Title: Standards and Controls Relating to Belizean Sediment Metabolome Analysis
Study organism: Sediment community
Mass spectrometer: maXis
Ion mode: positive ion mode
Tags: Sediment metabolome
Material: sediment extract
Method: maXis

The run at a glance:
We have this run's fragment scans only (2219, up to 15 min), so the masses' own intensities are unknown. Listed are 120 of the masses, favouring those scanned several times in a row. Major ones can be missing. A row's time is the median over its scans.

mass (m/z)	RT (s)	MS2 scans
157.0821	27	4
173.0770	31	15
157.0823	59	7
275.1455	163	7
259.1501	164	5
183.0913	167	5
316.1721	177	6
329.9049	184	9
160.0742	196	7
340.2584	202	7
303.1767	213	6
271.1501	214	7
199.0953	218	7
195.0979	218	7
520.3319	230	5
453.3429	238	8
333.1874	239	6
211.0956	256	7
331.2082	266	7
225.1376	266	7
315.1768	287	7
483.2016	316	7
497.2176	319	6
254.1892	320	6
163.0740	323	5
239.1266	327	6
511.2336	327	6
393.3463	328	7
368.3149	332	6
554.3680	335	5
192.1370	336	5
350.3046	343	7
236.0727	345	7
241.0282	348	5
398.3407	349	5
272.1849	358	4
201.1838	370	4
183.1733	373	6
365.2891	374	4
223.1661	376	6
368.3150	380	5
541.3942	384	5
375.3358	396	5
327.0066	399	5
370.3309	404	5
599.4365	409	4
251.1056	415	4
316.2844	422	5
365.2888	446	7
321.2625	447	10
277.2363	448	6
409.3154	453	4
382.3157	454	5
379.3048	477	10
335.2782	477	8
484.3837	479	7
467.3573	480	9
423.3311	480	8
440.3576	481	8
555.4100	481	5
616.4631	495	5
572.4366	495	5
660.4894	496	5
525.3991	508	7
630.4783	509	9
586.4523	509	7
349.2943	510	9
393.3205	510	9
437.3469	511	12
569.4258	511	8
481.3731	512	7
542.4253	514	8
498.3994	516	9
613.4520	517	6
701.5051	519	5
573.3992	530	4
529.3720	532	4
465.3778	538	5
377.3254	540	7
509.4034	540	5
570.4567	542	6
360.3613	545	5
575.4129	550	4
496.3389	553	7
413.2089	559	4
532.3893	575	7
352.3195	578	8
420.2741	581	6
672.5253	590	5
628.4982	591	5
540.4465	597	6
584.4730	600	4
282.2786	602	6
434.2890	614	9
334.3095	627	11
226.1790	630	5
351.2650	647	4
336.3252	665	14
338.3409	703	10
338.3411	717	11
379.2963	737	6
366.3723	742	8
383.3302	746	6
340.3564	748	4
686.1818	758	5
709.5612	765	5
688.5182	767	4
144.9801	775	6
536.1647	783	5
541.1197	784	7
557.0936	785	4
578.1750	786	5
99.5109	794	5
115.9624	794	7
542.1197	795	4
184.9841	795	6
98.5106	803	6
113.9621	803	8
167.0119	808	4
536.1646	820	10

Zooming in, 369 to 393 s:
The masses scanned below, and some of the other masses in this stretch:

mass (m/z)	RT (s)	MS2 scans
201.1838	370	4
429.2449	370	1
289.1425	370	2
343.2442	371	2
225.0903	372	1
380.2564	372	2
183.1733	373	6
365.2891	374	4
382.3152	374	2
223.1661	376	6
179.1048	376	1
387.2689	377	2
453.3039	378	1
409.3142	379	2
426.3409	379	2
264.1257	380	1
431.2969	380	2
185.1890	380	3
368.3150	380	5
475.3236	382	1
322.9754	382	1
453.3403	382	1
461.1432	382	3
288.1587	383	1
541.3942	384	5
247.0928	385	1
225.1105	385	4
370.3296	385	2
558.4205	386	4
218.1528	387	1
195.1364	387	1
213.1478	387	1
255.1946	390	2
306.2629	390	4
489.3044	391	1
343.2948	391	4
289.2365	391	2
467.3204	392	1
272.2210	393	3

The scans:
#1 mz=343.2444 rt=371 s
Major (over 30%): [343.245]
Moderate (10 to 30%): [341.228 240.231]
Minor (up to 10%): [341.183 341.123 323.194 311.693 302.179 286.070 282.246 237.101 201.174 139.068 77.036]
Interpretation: No confident formula. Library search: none.

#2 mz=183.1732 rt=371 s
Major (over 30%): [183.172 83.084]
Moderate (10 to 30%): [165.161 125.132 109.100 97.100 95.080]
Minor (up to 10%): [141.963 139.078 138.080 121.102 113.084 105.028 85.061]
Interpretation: C12H23O+; most likely C12H22O as [M+H]+. No structure assigned.

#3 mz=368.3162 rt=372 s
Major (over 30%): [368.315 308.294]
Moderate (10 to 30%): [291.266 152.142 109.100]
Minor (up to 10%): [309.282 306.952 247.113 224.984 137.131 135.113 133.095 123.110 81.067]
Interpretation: Ion formula probably C22H42NO3+.

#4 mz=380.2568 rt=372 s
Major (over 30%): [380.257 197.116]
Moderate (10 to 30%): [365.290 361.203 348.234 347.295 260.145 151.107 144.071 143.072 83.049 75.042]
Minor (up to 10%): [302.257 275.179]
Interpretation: Low-mass fragments fit 151.107 C5H15N2O3+, 83.049 C5H7O+. No confident formula. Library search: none.

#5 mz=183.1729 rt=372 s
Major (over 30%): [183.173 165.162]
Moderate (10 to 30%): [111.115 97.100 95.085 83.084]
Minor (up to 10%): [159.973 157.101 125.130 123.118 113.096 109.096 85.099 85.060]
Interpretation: Losses from the precursor: H2O to 165.162. Low-mass fragments fit 165.162 C12H21+, 113.096 C7H13O+, 97.100 C7H13+, 95.085 C7H11+. No confident formula. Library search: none.

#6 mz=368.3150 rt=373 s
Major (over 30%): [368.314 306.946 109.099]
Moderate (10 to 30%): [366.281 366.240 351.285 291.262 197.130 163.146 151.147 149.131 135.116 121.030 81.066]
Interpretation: Ion formula probably C22H42NO3+.

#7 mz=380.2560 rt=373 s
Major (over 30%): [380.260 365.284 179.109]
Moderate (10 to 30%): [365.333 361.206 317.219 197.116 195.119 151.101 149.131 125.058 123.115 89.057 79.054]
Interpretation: Low-mass fragments fit 149.131 C11H17+, 79.054 C6H7+. No confident formula. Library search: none.

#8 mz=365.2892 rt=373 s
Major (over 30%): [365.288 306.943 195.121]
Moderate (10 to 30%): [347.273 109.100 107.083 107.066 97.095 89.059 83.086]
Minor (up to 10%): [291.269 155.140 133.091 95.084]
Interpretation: Ion formula probably C19H41O6+.

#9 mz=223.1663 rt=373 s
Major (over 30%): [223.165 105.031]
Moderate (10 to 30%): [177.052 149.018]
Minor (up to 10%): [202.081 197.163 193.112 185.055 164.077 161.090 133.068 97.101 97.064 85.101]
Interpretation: Ion formula probably C12H24NaO2+. This ion alone may not settle the call.

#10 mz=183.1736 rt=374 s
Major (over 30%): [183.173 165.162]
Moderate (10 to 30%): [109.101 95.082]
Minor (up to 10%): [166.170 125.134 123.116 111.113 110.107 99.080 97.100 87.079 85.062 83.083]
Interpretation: C12H23O+; most likely C12H22O as [M+H]+. No structure assigned.
Possible structures for C12H22O [M+H]+ (probability):
- Geosmin, CC1CCCC2(C)CCCCC12O, p=0.23
- 2-Ethylfenchol, CCC1(O)C2(C)CCC(C2)C1(C)C, p=0.08
- 2,2,7a-trimethyl-3,3a,4,5,6,7-hexahydro-1H-inden-5-ol, CC1(C)CC2CC(O)CCC2(C)C1, p=0.06
- not listed, p=0.63
Peak formulas, by exact mass:
- m/z 183.173 C12H23O+ precursor
- m/z 165.162 C12H21+ (loss of H2O)
- m/z 123.116 C9H15+ (loss of C3H8O)
- m/z 109.101 C8H13+ (loss of C4H10O)
- m/z 99.080 C6H11O+ (loss of C6H12)
- m/z 97.100 C7H13+ (loss of C5H10O)
- m/z 87.079 C5H11O+ (loss of C7H12)

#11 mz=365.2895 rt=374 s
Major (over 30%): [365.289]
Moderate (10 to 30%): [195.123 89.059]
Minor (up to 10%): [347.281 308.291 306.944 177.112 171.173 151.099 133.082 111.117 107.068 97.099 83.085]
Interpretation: Ion formula probably C19H41O6+.

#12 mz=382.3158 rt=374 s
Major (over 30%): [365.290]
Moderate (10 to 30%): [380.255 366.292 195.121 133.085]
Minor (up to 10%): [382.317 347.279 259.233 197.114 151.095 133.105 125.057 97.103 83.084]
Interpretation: Ion formula probably C19H44NO6+. This ion alone may not settle the call.

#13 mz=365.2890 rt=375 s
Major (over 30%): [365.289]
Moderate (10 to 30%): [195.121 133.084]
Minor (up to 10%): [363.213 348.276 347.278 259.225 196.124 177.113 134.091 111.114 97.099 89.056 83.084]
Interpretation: C19H41O6+; most likely C19H40O6 as [M+H]+. No structure assigned.

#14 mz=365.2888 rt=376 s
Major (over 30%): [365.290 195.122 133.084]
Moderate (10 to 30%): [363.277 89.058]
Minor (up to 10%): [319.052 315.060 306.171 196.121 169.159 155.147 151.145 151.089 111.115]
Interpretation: Low-mass fragments fit 111.115 C8H15+, 89.058 C4H9O2+. No confident formula. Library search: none.

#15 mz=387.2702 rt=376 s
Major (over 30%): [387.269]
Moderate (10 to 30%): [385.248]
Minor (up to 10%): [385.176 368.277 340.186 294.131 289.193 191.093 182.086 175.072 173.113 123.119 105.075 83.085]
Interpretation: Ion formula probably C19H40NaO6+. This ion alone may not settle the call.

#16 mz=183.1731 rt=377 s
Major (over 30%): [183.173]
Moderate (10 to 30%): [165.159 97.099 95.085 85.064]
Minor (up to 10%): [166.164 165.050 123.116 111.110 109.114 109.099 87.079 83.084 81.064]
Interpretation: Composition C12H23O+; not identified further. This scan alone may not settle the call.

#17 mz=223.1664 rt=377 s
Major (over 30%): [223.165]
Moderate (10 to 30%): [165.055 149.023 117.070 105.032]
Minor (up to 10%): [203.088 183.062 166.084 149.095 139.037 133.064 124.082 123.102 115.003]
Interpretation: Low-mass fragments fit 149.095 C10H13O+. No confident formula. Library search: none.

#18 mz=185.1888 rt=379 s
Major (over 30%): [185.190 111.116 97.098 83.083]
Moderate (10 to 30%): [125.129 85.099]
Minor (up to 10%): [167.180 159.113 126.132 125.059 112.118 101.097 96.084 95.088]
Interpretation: Low-mass fragments fit 111.116 C8H15+. No confident formula. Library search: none.

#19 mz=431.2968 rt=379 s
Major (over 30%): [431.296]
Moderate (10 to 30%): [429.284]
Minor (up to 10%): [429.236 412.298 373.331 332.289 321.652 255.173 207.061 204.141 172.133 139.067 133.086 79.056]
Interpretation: Composition C21H44NaO7+; not identified further. This ion alone may not settle the call.

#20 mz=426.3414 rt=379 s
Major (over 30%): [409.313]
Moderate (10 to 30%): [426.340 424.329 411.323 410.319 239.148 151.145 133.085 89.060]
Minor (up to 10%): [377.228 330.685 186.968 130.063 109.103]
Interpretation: Ion formula probably C21H48NO7+. This ion alone may not settle the call.
Peak formulas, by exact mass:
- m/z 426.340 C21H48NO7+ precursor
- m/z 409.313 C21H45O7+ (loss of NH3)
- m/z 239.148 C10H23O6+
- m/z 133.085 C6H13O3+
- m/z 89.060 C4H9O2+

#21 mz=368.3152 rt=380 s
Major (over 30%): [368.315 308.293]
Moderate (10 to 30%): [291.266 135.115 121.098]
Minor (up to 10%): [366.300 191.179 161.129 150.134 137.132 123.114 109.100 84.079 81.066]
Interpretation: Ion formula probably C22H42NO3+.

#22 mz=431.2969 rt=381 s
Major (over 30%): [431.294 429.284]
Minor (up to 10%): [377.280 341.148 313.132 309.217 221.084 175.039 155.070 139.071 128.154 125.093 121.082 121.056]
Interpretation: Ion formula probably C21H44NaO7+. This ion alone may not settle the call.

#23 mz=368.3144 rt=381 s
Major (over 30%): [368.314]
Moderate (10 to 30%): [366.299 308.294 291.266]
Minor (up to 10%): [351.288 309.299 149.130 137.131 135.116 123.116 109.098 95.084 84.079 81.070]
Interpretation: Composition C22H42NO3+; not identified further.
Possible structures for C22H41NO3 [M+H]+ (probability):
- 3-O-acetylspectaline, CC(=O)CCCCCCCCCCCCC1CCC(OC(C)=O)C(C)N1, p=0.20
- 2-[[(Z)-octadec-9-enoyl]amino]ethyl acetate, CCCCCCCCC=CCCCCCCCC(=O)NCCOC(C)=O, p=0.10
- not listed, p=0.70
Peak formulas, by exact mass:
- m/z 368.314 C22H42NO3+ precursor
- m/z 351.288 C22H39O3+ (loss of NH3)
- m/z 308.294 C20H38NO+ (loss of C2H4O2)
- m/z 291.266 C20H35O+ (loss of C2H7NO2)
- m/z 137.131 C10H17+
- m/z 135.116 C10H15+
- m/z 123.116 C9H15+
- m/z 81.070 C6H9+

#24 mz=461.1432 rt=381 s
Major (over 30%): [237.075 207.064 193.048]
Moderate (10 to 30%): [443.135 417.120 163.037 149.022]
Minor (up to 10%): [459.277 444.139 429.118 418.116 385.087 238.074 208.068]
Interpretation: C23H25O10+; most likely C23H24O10 as [M+H]+. No structure assigned. Likely class: Carboxylic acids and derivatives.
Possible structures for C23H24O10 [M+H]+ (probability):
- COC(=O)c1ccc(C(=O)OCCOCCOC(=O)c2ccc(C(=O)OCCO)cc2)cc1 (in silico), p=0.12
- COCCOC(=O)c1ccc(C(=O)OCCOC(=O)c2ccc(C(=O)OCCO)cc2)cc1, p=0.04
- not listed, p=0.84
Peak formulas, by exact mass:
- m/z 385.087 C20H17O8+ (loss of C3H8O2)
- m/z 207.064 C11H11O4+
- m/z 193.048 C10H9O4+
- m/z 163.037 C9H7O3+
- m/z 149.022 C8H5O3+

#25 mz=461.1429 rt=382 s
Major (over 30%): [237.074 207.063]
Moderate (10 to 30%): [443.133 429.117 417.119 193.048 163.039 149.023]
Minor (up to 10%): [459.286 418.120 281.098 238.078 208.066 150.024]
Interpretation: C23H25O10+; most likely C23H24O10 as [M+H]+. No structure assigned. Likely class: Carboxylic acids and derivatives.
Possible structures for C23H24O10 [M+H]+ (probability):
- COC(=O)c1ccc(C(=O)OCCOCCOC(=O)c2ccc(C(=O)OCCO)cc2)cc1 (in silico), p=0.12
- COCCOC(=O)c1ccc(C(=O)OCCOC(=O)c2ccc(C(=O)OCCO)cc2)cc1, p=0.04
- not listed, p=0.84
Peak formulas, by exact mass:
- m/z 237.074 C12H13O5+
- m/z 207.063 C11H11O4+
- m/z 193.048 C10H9O4+
- m/z 163.039 C9H7O3+
- m/z 149.023 C8H5O3+

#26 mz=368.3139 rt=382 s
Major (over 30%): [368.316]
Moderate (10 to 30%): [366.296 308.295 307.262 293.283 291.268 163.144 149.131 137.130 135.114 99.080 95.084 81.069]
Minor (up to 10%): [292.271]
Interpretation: Low-mass fragments fit 149.131 C11H17+, 99.080 C6H11O+, 81.069 C6H9+. No confident formula. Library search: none.

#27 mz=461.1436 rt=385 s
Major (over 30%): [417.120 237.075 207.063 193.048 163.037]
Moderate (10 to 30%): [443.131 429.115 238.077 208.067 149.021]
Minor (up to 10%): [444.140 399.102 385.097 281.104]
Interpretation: C23H25O10+; most likely C23H24O10 as [M+H]+. No structure assigned. Likely class: Carboxylic acids and derivatives.
Possible structures for C23H24O10 [M+H]+ (probability):
- COC(=O)c1ccc(C(=O)OCCOCCOC(=O)c2ccc(C(=O)OCCO)cc2)cc1 (in silico), p=0.12
- COCCOC(=O)c1ccc(C(=O)OCCOC(=O)c2ccc(C(=O)OCCO)cc2)cc1, p=0.04
- not listed, p=0.84
Peak formulas, by exact mass:
- m/z 443.131 C23H23O9+ (loss of H2O)
- m/z 429.115 C22H21O9+ (loss of CH4O)
- m/z 237.075 C12H13O5+
- m/z 207.063 C11H11O4+
- m/z 193.048 C10H9O4+
- m/z 163.037 C9H7O3+
- m/z 149.021 C8H5O3+

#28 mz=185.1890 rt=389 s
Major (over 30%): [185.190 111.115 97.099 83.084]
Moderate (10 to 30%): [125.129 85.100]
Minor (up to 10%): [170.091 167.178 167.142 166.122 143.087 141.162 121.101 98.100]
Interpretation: Low-mass fragments fit 167.178 C12H23+. No confident formula. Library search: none.

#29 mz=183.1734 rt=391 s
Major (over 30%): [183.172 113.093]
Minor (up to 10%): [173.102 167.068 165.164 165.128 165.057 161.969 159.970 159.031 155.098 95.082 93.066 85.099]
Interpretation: No confident formula. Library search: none.

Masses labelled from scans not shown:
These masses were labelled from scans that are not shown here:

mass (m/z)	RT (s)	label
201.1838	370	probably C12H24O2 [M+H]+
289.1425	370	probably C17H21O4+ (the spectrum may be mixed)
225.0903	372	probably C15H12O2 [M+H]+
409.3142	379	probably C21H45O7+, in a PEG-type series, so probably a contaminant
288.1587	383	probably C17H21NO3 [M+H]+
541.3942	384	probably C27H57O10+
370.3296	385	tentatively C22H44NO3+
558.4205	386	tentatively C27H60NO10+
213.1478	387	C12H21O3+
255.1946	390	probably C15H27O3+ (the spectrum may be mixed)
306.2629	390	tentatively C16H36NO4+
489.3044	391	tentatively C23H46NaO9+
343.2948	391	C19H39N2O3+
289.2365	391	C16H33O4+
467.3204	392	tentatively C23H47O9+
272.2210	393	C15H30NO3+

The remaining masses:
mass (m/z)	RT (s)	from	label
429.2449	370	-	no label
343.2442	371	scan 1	no label
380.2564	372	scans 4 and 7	no label
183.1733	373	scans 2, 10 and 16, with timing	probably [M+H-H2O]+ of the molecule that gives 201.1838 (C12H24O2)
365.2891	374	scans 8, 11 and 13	probably C19H40O6 [M+H]+, in a PEG-type series, so probably a contaminant
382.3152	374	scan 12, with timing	probably [M+NH4]+ of the molecule that gives 365.2891 (C19H40O6), in a PEG-type series, so probably a contaminant
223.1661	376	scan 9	tentatively C12H24NaO2+
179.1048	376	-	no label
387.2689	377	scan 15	tentatively C19H40NaO6+
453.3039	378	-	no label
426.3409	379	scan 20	tentatively C21H48NO7+
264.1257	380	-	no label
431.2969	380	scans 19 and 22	probably C21H44NaO7+
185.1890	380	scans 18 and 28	no label
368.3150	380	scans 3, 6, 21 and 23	tentatively C22H42NO3+
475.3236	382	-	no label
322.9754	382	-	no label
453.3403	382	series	likely a PEG-type polymer or detergent, in a series with steps of C2H4O
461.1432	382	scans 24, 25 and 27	probably C23H24O10 [M+H]+
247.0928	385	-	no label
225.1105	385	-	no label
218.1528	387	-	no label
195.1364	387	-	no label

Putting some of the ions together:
- At 370 s, 2 masses probably come from one molecule, C12H24O2: 201.1838 [M+H]+ and 183.1733 [M+H-H2O]+.
- At 374 s, 2 masses probably come from one molecule, C19H40O6, in a PEG-type series, so probably a contaminant: 365.2891 [M+H]+ and 382.3152 [M+NH4]+.